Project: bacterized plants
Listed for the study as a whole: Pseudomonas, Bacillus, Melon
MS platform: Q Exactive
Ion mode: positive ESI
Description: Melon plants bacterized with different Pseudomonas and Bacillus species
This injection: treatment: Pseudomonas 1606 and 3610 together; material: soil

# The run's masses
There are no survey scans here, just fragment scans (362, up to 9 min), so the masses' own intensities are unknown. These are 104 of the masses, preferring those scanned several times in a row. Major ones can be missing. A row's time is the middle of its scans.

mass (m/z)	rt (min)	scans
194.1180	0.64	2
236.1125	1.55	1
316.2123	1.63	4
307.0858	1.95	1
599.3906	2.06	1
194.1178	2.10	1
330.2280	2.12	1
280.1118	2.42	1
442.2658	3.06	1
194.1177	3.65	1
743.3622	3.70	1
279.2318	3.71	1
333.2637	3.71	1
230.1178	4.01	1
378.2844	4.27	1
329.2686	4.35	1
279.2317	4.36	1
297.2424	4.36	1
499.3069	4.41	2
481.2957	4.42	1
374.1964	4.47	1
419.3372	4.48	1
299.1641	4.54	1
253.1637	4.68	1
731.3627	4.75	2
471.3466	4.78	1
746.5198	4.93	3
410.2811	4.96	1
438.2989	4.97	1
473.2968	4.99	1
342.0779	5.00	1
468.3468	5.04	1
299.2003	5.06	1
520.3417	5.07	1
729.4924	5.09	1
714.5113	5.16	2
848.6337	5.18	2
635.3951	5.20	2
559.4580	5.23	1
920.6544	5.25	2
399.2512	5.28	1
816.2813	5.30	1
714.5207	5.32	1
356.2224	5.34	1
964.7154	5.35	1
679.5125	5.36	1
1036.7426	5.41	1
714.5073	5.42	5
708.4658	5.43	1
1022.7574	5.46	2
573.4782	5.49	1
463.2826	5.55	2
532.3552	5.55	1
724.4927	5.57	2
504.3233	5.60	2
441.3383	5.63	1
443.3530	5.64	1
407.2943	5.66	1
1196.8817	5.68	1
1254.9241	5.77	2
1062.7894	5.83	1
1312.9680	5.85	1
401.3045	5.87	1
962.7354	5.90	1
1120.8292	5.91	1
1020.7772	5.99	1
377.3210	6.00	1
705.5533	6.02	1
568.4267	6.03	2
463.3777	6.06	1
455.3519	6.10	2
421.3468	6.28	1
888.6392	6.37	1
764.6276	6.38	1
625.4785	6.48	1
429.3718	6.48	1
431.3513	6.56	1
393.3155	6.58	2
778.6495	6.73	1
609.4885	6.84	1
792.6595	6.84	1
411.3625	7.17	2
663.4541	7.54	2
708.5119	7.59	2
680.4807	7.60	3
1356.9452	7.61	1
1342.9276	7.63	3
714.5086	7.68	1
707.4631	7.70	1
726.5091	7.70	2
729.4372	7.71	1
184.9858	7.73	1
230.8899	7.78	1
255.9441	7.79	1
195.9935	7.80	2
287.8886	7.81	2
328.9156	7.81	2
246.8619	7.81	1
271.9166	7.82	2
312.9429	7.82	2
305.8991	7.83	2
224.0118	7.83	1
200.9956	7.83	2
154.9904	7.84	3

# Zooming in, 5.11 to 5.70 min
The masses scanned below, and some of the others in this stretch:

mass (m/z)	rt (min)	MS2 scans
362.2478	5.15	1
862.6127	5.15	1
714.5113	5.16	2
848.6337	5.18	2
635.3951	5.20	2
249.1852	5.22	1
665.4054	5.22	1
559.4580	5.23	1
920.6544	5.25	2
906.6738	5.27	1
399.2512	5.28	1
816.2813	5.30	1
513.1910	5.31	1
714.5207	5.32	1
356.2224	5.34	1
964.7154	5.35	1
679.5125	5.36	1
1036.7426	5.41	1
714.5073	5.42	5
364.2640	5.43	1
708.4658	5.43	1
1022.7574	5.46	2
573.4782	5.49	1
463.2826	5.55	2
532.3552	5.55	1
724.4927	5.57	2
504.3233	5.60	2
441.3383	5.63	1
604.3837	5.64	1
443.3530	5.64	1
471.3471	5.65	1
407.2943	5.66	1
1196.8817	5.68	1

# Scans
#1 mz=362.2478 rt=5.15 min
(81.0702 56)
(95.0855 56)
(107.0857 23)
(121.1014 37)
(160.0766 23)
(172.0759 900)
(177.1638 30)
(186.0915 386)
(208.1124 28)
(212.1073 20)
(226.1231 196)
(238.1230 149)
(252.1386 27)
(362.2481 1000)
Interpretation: Ion formula C25H32NO+; adduct and structure open. Likely class: Prenol lipids.
Peaks:
  81.0702 = C6H9+
  95.0855 = C7H11+
  121.1014 = C9H13+
  172.0759 = C11H10NO+
  186.0915 = C12H12NO+
  226.1231 = C15H16NO+
  238.1230 = C16H16NO+
  362.2481 = precursor

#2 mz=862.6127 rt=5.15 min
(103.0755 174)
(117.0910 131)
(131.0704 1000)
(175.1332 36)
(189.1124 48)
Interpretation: Tentative composition C42H88NO16+.
Peaks:
  103.0755 = C5H11O2+
  117.0910 = C6H13O2+
  131.0704 = C6H11O3+
  189.1124 = C9H17O4+
Ranked candidates for C42H84O16 [M+NH4]+:
  CC(O)COC(C)COC(C)COC(C)COC(C)COC(C)COC(C)COC(C)COC(C)COC(C)COC(C)COC(C)COC(C)COC(C)C(=O)O (in silico): 0.08
  CC(O)COC(C)COC(C)COC(C)COC(C)COC(C)COC(C)COC(C)COC(C)COC(C)COC(C)COC(C)COC(C)COCCC(=O)O: 0.05
  not listed: 0.87

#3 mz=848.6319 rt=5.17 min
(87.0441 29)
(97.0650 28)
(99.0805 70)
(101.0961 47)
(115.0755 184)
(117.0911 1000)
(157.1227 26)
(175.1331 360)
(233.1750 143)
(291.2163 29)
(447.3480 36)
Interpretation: [M+NH4]+ of C42H86O15, probably CC(O)COC(C)COC(C)COC(C)COC(C)COC(C)COC(C)COC(C)COC(C)COC(C)COC(C)COC(C)COC(C)COC(C)CO.
Peaks:
  99.0805 = C6H11O+
  101.0961 = C6H13O+
  115.0755 = C6H11O2+
  117.0911 = C6H13O2+
  175.1331 = C9H19O3+
  233.1750 = C12H25O4+
Ranked candidates for C42H86O15 [M+NH4]+:
  CC(O)COC(C)COC(C)COC(C)COC(C)COC(C)COC(C)COC(C)COC(C)COC(C)COC(C)COC(C)COC(C)COC(C)CO: 0.78
  not listed: 0.22

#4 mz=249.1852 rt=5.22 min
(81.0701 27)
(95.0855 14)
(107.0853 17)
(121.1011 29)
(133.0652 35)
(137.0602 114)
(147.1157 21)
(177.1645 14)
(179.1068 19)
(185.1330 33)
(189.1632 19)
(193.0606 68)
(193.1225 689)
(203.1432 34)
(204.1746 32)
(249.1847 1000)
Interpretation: [M+H]+ of C16H24O2; best candidate, uncertain: 3',5'-Bis(tert-butyl)-4'-hydroxyacetophenone, CC(=O)c1cc(C(C)(C)C)c(O)c(C(C)(C)C)c1.
Peaks:
  121.1011 = C9H13+
  133.0652 = C9H9O+
  137.0602 = C8H9O2+
  185.1330 = C14H17+
  193.1225 = C12H17O2+
  203.1432 = C14H19O+
  249.1847 = precursor
Ranked candidates for C16H24O2 [M+H]+:
  3',5'-Bis(tert-butyl)-4'-hydroxyacetophenone, CC(=O)c1cc(C(C)(C)C)c(O)c(C(C)(C)C)c1: 0.56
  2,5-bis(3-methylbutyl)cyclohexa-2,5-diene-1,4-dione, CC(C)CCC1=CC(=O)C(CCC(C)C)=CC1=O: 0.05
  1-(3,5-dibutyl-4-hydroxyphenyl)ethanone, CCCCc1cc(C(C)=O)cc(CCCC)c1O: 0.03
  not listed: 0.36

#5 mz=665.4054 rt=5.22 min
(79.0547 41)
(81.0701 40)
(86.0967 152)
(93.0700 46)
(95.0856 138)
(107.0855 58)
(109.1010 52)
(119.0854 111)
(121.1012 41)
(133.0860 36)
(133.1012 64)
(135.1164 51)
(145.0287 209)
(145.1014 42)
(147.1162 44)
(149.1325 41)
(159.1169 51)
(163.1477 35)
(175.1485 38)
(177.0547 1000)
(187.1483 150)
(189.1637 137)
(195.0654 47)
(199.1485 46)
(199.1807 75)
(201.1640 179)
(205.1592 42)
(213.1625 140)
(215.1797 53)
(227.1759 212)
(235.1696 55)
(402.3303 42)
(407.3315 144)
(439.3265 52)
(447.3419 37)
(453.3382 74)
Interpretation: By mass alone: 159.1169 C12H15+, 135.1164 C10H15+, 133.1012 C10H13+, 119.0854 C9H11+, 109.1010 C8H13+, 107.0855 C8H11+, 95.0856 C7H11+, 86.0967 C5H12N+.

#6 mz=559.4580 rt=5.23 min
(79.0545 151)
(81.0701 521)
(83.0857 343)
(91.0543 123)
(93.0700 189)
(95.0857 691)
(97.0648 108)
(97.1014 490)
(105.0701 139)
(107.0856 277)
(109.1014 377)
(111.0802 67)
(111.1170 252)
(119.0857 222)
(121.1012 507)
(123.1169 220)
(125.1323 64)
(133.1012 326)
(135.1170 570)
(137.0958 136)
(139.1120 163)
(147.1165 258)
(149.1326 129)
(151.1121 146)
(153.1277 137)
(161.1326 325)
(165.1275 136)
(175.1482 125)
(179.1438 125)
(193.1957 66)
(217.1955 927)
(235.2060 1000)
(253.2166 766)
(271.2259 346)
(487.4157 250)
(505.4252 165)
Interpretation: C32H63O7+; most likely C32H62O7 as [M+H]+. No structure assigned.
Peaks:
  79.0545 = C6H7+
  81.0701 = C6H9+
  83.0857 = C6H11+
  91.0543 = C7H7+
  93.0700 = C7H9+
  95.0857 = C7H11+
  97.0648 = C6H9O+
  97.1014 = C7H13+
  105.0701 = C8H9+
  107.0856 = C8H11+
  109.1014 = C8H13+
  111.0802 = C7H11O+
  111.1170 = C8H15+
  119.0857 = C9H11+
  121.1012 = C9H13+
  123.1169 = C9H15+
  125.1323 = C9H17+
  133.1012 = C10H13+
  135.1170 = C10H15+
  137.0958 = C9H13O+
  139.1120 = C9H15O+
  147.1165 = C11H15+
  149.1326 = C11H17+
  151.1121 = C10H15O+
  153.1277 = C10H17O+
  161.1326 = C12H17+
  165.1275 = C11H17O+
  175.1482 = C13H19+
  179.1438 = C12H19O+
  193.1957 = C14H25+
  217.1955 = C16H25+
  235.2060 = C16H27O+
  253.2166 = C16H29O2+
  271.2259 = C16H31O3+
  487.4157 = C32H55O3+
  505.4252 = C32H57O4+
Ranked candidates for C32H62O7 [M+H]+:
  O=C(O)CCCCCCCCC(O)CCCCCCOC(=O)CCCCCCCCC(O)CCCCCCO: 0.17
  O=C(O)CCCCCCCCC(CCCCCCO)OC(=O)CCCCCCCCC(O)CCCCCCO: 0.06
  not listed: 0.77

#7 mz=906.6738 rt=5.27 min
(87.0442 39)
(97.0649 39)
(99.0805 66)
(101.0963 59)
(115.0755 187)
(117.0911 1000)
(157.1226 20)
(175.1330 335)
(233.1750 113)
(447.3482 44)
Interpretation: [M+NH4]+ of C45H92O16, probably CC(O)COC(C)COC(C)COC(C)COC(C)COC(C)COC(C)COC(C)COC(C)COC(C)COC(C)COC(C)COC(C)COC(C)COC(C)CO.
Peaks:
  99.0805 = C6H11O+
  101.0963 = C6H13O+
  115.0755 = C6H11O2+
  117.0911 = C6H13O2+
  175.1330 = C9H19O3+
  233.1750 = C12H25O4+
  447.3482 = C28H47O4+
Ranked candidates for C45H92O16 [M+NH4]+:
  CC(O)COC(C)COC(C)COC(C)COC(C)COC(C)COC(C)COC(C)COC(C)COC(C)COC(C)COC(C)COC(C)COC(C)COC(C)CO: 0.77
  not listed: 0.23

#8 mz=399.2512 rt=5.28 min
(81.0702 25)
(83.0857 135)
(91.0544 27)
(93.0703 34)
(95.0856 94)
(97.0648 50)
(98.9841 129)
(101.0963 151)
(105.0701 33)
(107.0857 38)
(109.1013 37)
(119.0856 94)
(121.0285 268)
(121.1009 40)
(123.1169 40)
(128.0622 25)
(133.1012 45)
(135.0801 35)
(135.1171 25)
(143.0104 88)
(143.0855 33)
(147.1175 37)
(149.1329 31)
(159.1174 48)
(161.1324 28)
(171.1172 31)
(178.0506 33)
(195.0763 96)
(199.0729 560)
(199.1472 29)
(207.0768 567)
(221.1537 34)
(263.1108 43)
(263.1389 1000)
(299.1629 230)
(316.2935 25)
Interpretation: Tentative composition C18H40O7P+.

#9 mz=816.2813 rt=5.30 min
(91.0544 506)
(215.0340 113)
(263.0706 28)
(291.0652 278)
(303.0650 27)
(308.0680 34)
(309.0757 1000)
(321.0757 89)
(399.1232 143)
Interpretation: Tentative composition C50H42NO10+.
Peaks:
  91.0544 = C7H7+
  215.0340 = C12H7O4+
  291.0652 = C18H11O4+
  309.0757 = C18H13O5+
  321.0757 = C19H13O5+
  399.1232 = C25H19O5+
Ranked candidates for C50H38O10 [M+NH4]+:
  O=C(Cc1ccccc1)Oc1c(OC(=O)Cc2ccccc2)c(-c2ccc(O)cc2)c(OC(=O)Cc2ccccc2)c(OC(=O)Cc2ccccc2)c1-c1ccc(O)cc1: 0.45
  not listed: 0.55

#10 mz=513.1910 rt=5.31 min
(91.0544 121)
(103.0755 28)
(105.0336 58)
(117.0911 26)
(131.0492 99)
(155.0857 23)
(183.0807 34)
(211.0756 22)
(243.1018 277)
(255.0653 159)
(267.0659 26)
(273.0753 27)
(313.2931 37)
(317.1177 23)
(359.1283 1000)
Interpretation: C31H29O7+; most likely C31H28O7 as [M+H]+. No structure assigned.
Peaks:
  91.0544 = C7H7+
  105.0336 = C7H5O+
  131.0492 = C9H7O+
  243.1018 = C15H15O3+
  255.0653 = C15H11O4+
  359.1283 = C23H19O4+
Ranked candidates for C31H28O7 [M+H]+:
  COc1cc(O)c(C(c2ccccc2)c2c(O)c(C)c(O)c3c2OC(c2ccccc2)CC3=O)c(O)c1C: 0.10
  not listed: 0.90

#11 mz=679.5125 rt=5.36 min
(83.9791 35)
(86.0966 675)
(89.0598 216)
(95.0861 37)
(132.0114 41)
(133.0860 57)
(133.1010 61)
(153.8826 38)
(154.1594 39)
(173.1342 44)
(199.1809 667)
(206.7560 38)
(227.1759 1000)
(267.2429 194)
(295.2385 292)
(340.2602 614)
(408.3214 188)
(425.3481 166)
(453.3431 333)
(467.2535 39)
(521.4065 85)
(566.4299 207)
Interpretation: Ion formula C36H67N6O6+; adduct and structure open. Likely class: Carboxylic acids and derivatives.
Peaks:
  86.0966 = C5H12N+
  133.1010 = C10H13+
  199.1809 = C11H23N2O+
  227.1759 = C12H23N2O2+
  267.2429 = C16H31N2O+
  295.2385 = C17H31N2O2+
  340.2602 = C18H34N3O3+
  408.3214 = C23H42N3O3+
  425.3481 = C23H45N4O3+
  453.3431 = C24H45N4O4+
  521.4065 = C29H53N4O4+

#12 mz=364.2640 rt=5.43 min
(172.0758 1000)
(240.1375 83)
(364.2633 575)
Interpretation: C25H34NO+; most likely C25H33NO as [M+H]+. No structure assigned.
Peaks:
  172.0758 = C11H10NO+
  240.1375 = C16H18NO+
  364.2633 = precursor
Ranked candidates for C25H33NO [M+H]+:
  CC(C)=CCCC(C)=CCCC(C)=CCc1c(C)[nH]c2ccccc2c1=O: 0.46
  not listed: 0.54

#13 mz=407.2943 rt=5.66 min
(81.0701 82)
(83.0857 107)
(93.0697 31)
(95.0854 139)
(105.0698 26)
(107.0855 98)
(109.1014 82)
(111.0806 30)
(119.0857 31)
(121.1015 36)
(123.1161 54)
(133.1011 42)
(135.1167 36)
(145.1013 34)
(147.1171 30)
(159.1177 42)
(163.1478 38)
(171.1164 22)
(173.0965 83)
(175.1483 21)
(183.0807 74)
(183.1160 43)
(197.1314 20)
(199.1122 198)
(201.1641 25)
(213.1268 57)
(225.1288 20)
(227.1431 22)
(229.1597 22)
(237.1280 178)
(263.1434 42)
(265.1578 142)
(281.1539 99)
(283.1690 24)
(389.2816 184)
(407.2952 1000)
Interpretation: Ion formula C28H39O2+; adduct and structure open.
Peaks:
  81.0701 = C6H9+
  83.0857 = C6H11+
  93.0697 = C7H9+
  95.0854 = C7H11+
  105.0698 = C8H9+
  107.0855 = C8H11+
  109.1014 = C8H13+
  111.0806 = C7H11O+
  119.0857 = C9H11+
  121.1015 = C9H13+
  123.1161 = C9H15+
  133.1011 = C10H13+
  135.1167 = C10H15+
  145.1013 = C11H13+
  147.1171 = C11H15+
  159.1177 = C12H15+
  163.1478 = C12H19+
  171.1164 = C13H15+
  173.0965 = C12H13O+
  175.1483 = C13H19+
  183.0807 = C13H11O+
  183.1160 = C14H15+
  197.1314 = C15H17+
  199.1122 = C14H15O+
  201.1641 = C15H21+
  213.1268 = C15H17O+
  225.1288 = C16H17O+
  227.1431 = C16H19O+
  229.1597 = C16H21O+
  237.1280 = C17H17O+
  263.1434 = C19H19O+
  265.1578 = C19H21O+
  281.1539 = C19H21O2+
  283.1690 = C19H23O2+
  389.2816 = C28H37O+
  407.2952 = precursor

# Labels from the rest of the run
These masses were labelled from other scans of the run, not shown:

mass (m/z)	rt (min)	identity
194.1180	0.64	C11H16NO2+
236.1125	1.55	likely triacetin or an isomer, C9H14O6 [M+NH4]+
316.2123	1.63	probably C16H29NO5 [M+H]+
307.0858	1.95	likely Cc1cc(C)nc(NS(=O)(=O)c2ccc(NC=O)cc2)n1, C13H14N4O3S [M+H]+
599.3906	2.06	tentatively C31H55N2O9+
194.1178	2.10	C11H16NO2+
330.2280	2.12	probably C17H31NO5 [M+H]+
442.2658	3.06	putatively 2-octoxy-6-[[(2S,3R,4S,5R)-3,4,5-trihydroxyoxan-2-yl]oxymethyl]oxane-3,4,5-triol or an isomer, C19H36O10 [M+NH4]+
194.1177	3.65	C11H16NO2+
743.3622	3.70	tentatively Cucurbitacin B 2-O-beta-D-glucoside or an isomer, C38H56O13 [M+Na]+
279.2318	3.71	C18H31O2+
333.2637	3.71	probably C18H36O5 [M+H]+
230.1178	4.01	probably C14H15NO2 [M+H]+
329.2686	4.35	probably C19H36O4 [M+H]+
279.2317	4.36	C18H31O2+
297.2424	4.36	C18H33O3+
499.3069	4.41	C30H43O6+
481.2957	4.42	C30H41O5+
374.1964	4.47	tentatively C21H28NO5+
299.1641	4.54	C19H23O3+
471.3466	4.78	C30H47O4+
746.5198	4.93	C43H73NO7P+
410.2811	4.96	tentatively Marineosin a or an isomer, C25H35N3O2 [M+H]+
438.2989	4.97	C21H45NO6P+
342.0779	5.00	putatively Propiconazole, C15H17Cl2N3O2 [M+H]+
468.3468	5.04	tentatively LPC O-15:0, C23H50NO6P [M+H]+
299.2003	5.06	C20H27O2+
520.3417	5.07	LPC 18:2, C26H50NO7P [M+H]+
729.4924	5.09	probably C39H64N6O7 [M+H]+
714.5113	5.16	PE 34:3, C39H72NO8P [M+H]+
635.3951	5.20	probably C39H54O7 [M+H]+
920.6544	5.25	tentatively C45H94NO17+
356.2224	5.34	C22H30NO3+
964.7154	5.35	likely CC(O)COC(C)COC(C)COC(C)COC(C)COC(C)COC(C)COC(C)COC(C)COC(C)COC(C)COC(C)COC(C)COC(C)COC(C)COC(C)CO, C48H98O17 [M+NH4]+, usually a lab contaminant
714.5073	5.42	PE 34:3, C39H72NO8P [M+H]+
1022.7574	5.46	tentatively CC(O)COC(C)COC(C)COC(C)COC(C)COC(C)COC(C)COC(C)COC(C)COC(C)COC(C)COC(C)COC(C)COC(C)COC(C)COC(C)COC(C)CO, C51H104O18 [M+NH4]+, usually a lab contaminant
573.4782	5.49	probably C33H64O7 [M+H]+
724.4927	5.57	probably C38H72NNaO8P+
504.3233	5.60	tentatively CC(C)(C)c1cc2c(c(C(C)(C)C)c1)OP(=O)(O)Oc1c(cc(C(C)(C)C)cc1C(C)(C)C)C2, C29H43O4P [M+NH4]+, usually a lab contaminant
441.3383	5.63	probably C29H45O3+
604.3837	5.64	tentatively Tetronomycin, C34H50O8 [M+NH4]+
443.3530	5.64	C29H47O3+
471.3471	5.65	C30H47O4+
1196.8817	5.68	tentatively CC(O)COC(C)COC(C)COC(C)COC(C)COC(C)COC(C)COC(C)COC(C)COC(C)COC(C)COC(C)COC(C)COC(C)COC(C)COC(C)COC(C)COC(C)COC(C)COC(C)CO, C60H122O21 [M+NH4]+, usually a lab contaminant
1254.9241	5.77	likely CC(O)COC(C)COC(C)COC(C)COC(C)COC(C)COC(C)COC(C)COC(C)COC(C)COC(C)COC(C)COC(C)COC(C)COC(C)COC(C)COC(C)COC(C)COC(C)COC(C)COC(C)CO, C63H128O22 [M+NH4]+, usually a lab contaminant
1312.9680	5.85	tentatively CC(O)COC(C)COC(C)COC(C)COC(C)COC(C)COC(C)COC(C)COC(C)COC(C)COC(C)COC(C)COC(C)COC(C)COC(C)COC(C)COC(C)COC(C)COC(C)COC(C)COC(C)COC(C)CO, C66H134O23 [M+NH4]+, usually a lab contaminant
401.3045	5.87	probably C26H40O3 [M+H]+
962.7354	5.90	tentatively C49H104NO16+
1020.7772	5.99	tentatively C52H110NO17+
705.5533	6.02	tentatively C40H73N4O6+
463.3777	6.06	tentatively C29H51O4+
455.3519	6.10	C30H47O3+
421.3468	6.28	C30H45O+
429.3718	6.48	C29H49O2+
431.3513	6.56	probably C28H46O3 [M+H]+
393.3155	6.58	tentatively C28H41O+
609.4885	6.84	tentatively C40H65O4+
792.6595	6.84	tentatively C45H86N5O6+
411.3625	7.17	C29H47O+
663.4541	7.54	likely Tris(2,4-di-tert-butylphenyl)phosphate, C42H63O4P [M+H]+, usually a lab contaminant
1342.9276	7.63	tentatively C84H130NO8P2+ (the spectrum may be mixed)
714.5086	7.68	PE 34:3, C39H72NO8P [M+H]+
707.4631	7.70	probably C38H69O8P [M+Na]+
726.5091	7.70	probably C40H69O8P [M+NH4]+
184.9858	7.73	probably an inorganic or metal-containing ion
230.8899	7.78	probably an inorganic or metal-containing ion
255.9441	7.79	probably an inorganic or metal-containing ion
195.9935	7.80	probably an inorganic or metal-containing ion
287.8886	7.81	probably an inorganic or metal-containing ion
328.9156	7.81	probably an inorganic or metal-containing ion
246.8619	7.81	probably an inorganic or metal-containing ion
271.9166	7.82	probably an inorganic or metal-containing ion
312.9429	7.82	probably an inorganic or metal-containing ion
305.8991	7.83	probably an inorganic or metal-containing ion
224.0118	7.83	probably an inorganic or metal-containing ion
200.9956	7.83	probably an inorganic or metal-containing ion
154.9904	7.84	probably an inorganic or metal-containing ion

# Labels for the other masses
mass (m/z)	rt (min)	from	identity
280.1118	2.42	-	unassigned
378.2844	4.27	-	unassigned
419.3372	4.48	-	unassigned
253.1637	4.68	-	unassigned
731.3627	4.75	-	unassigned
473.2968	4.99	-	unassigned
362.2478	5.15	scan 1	C25H32NO+
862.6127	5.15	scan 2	tentatively C42H88NO16+
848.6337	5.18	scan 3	likely CC(O)COC(C)COC(C)COC(C)COC(C)COC(C)COC(C)COC(C)COC(C)COC(C)COC(C)COC(C)COC(C)COC(C)CO, C42H86O15 [M+NH4]+, usually a lab contaminant
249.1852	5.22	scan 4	tentatively 3',5'-Bis(tert-butyl)-4'-hydroxyacetophenone, C16H24O2 [M+H]+, usually a lab contaminant
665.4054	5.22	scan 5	unassigned
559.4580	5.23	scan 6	probably C32H62O7 [M+H]+
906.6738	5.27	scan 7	likely CC(O)COC(C)COC(C)COC(C)COC(C)COC(C)COC(C)COC(C)COC(C)COC(C)COC(C)COC(C)COC(C)COC(C)COC(C)CO, C45H92O16 [M+NH4]+, usually a lab contaminant
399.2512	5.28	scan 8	tentatively C18H40O7P+
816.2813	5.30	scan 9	tentatively C50H42NO10+
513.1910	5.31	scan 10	probably C31H28O7 [M+H]+
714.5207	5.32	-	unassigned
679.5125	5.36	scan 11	C36H67N6O6+
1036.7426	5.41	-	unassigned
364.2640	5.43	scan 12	probably C25H33NO [M+H]+
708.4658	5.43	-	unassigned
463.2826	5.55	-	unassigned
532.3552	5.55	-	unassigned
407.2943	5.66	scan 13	C28H39O2+
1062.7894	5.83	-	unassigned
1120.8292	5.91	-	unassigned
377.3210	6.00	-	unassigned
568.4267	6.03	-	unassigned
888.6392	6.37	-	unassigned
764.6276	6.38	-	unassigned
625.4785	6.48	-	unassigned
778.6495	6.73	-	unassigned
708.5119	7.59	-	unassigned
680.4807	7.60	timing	probably [M+NH4]+ of the molecule that gives 663.4541 (likely Tris(2,4-di-tert-butylphenyl)phosphate), usually a lab contaminant
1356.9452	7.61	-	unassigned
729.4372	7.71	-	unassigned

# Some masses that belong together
- At 7.54 min, 2 masses probably come from one molecule, likely Tris(2,4-di-tert-butylphenyl)phosphate (C42H63O4P), usually a lab contaminant: 663.4541 [M+H]+ and 680.4807 [M+NH4]+.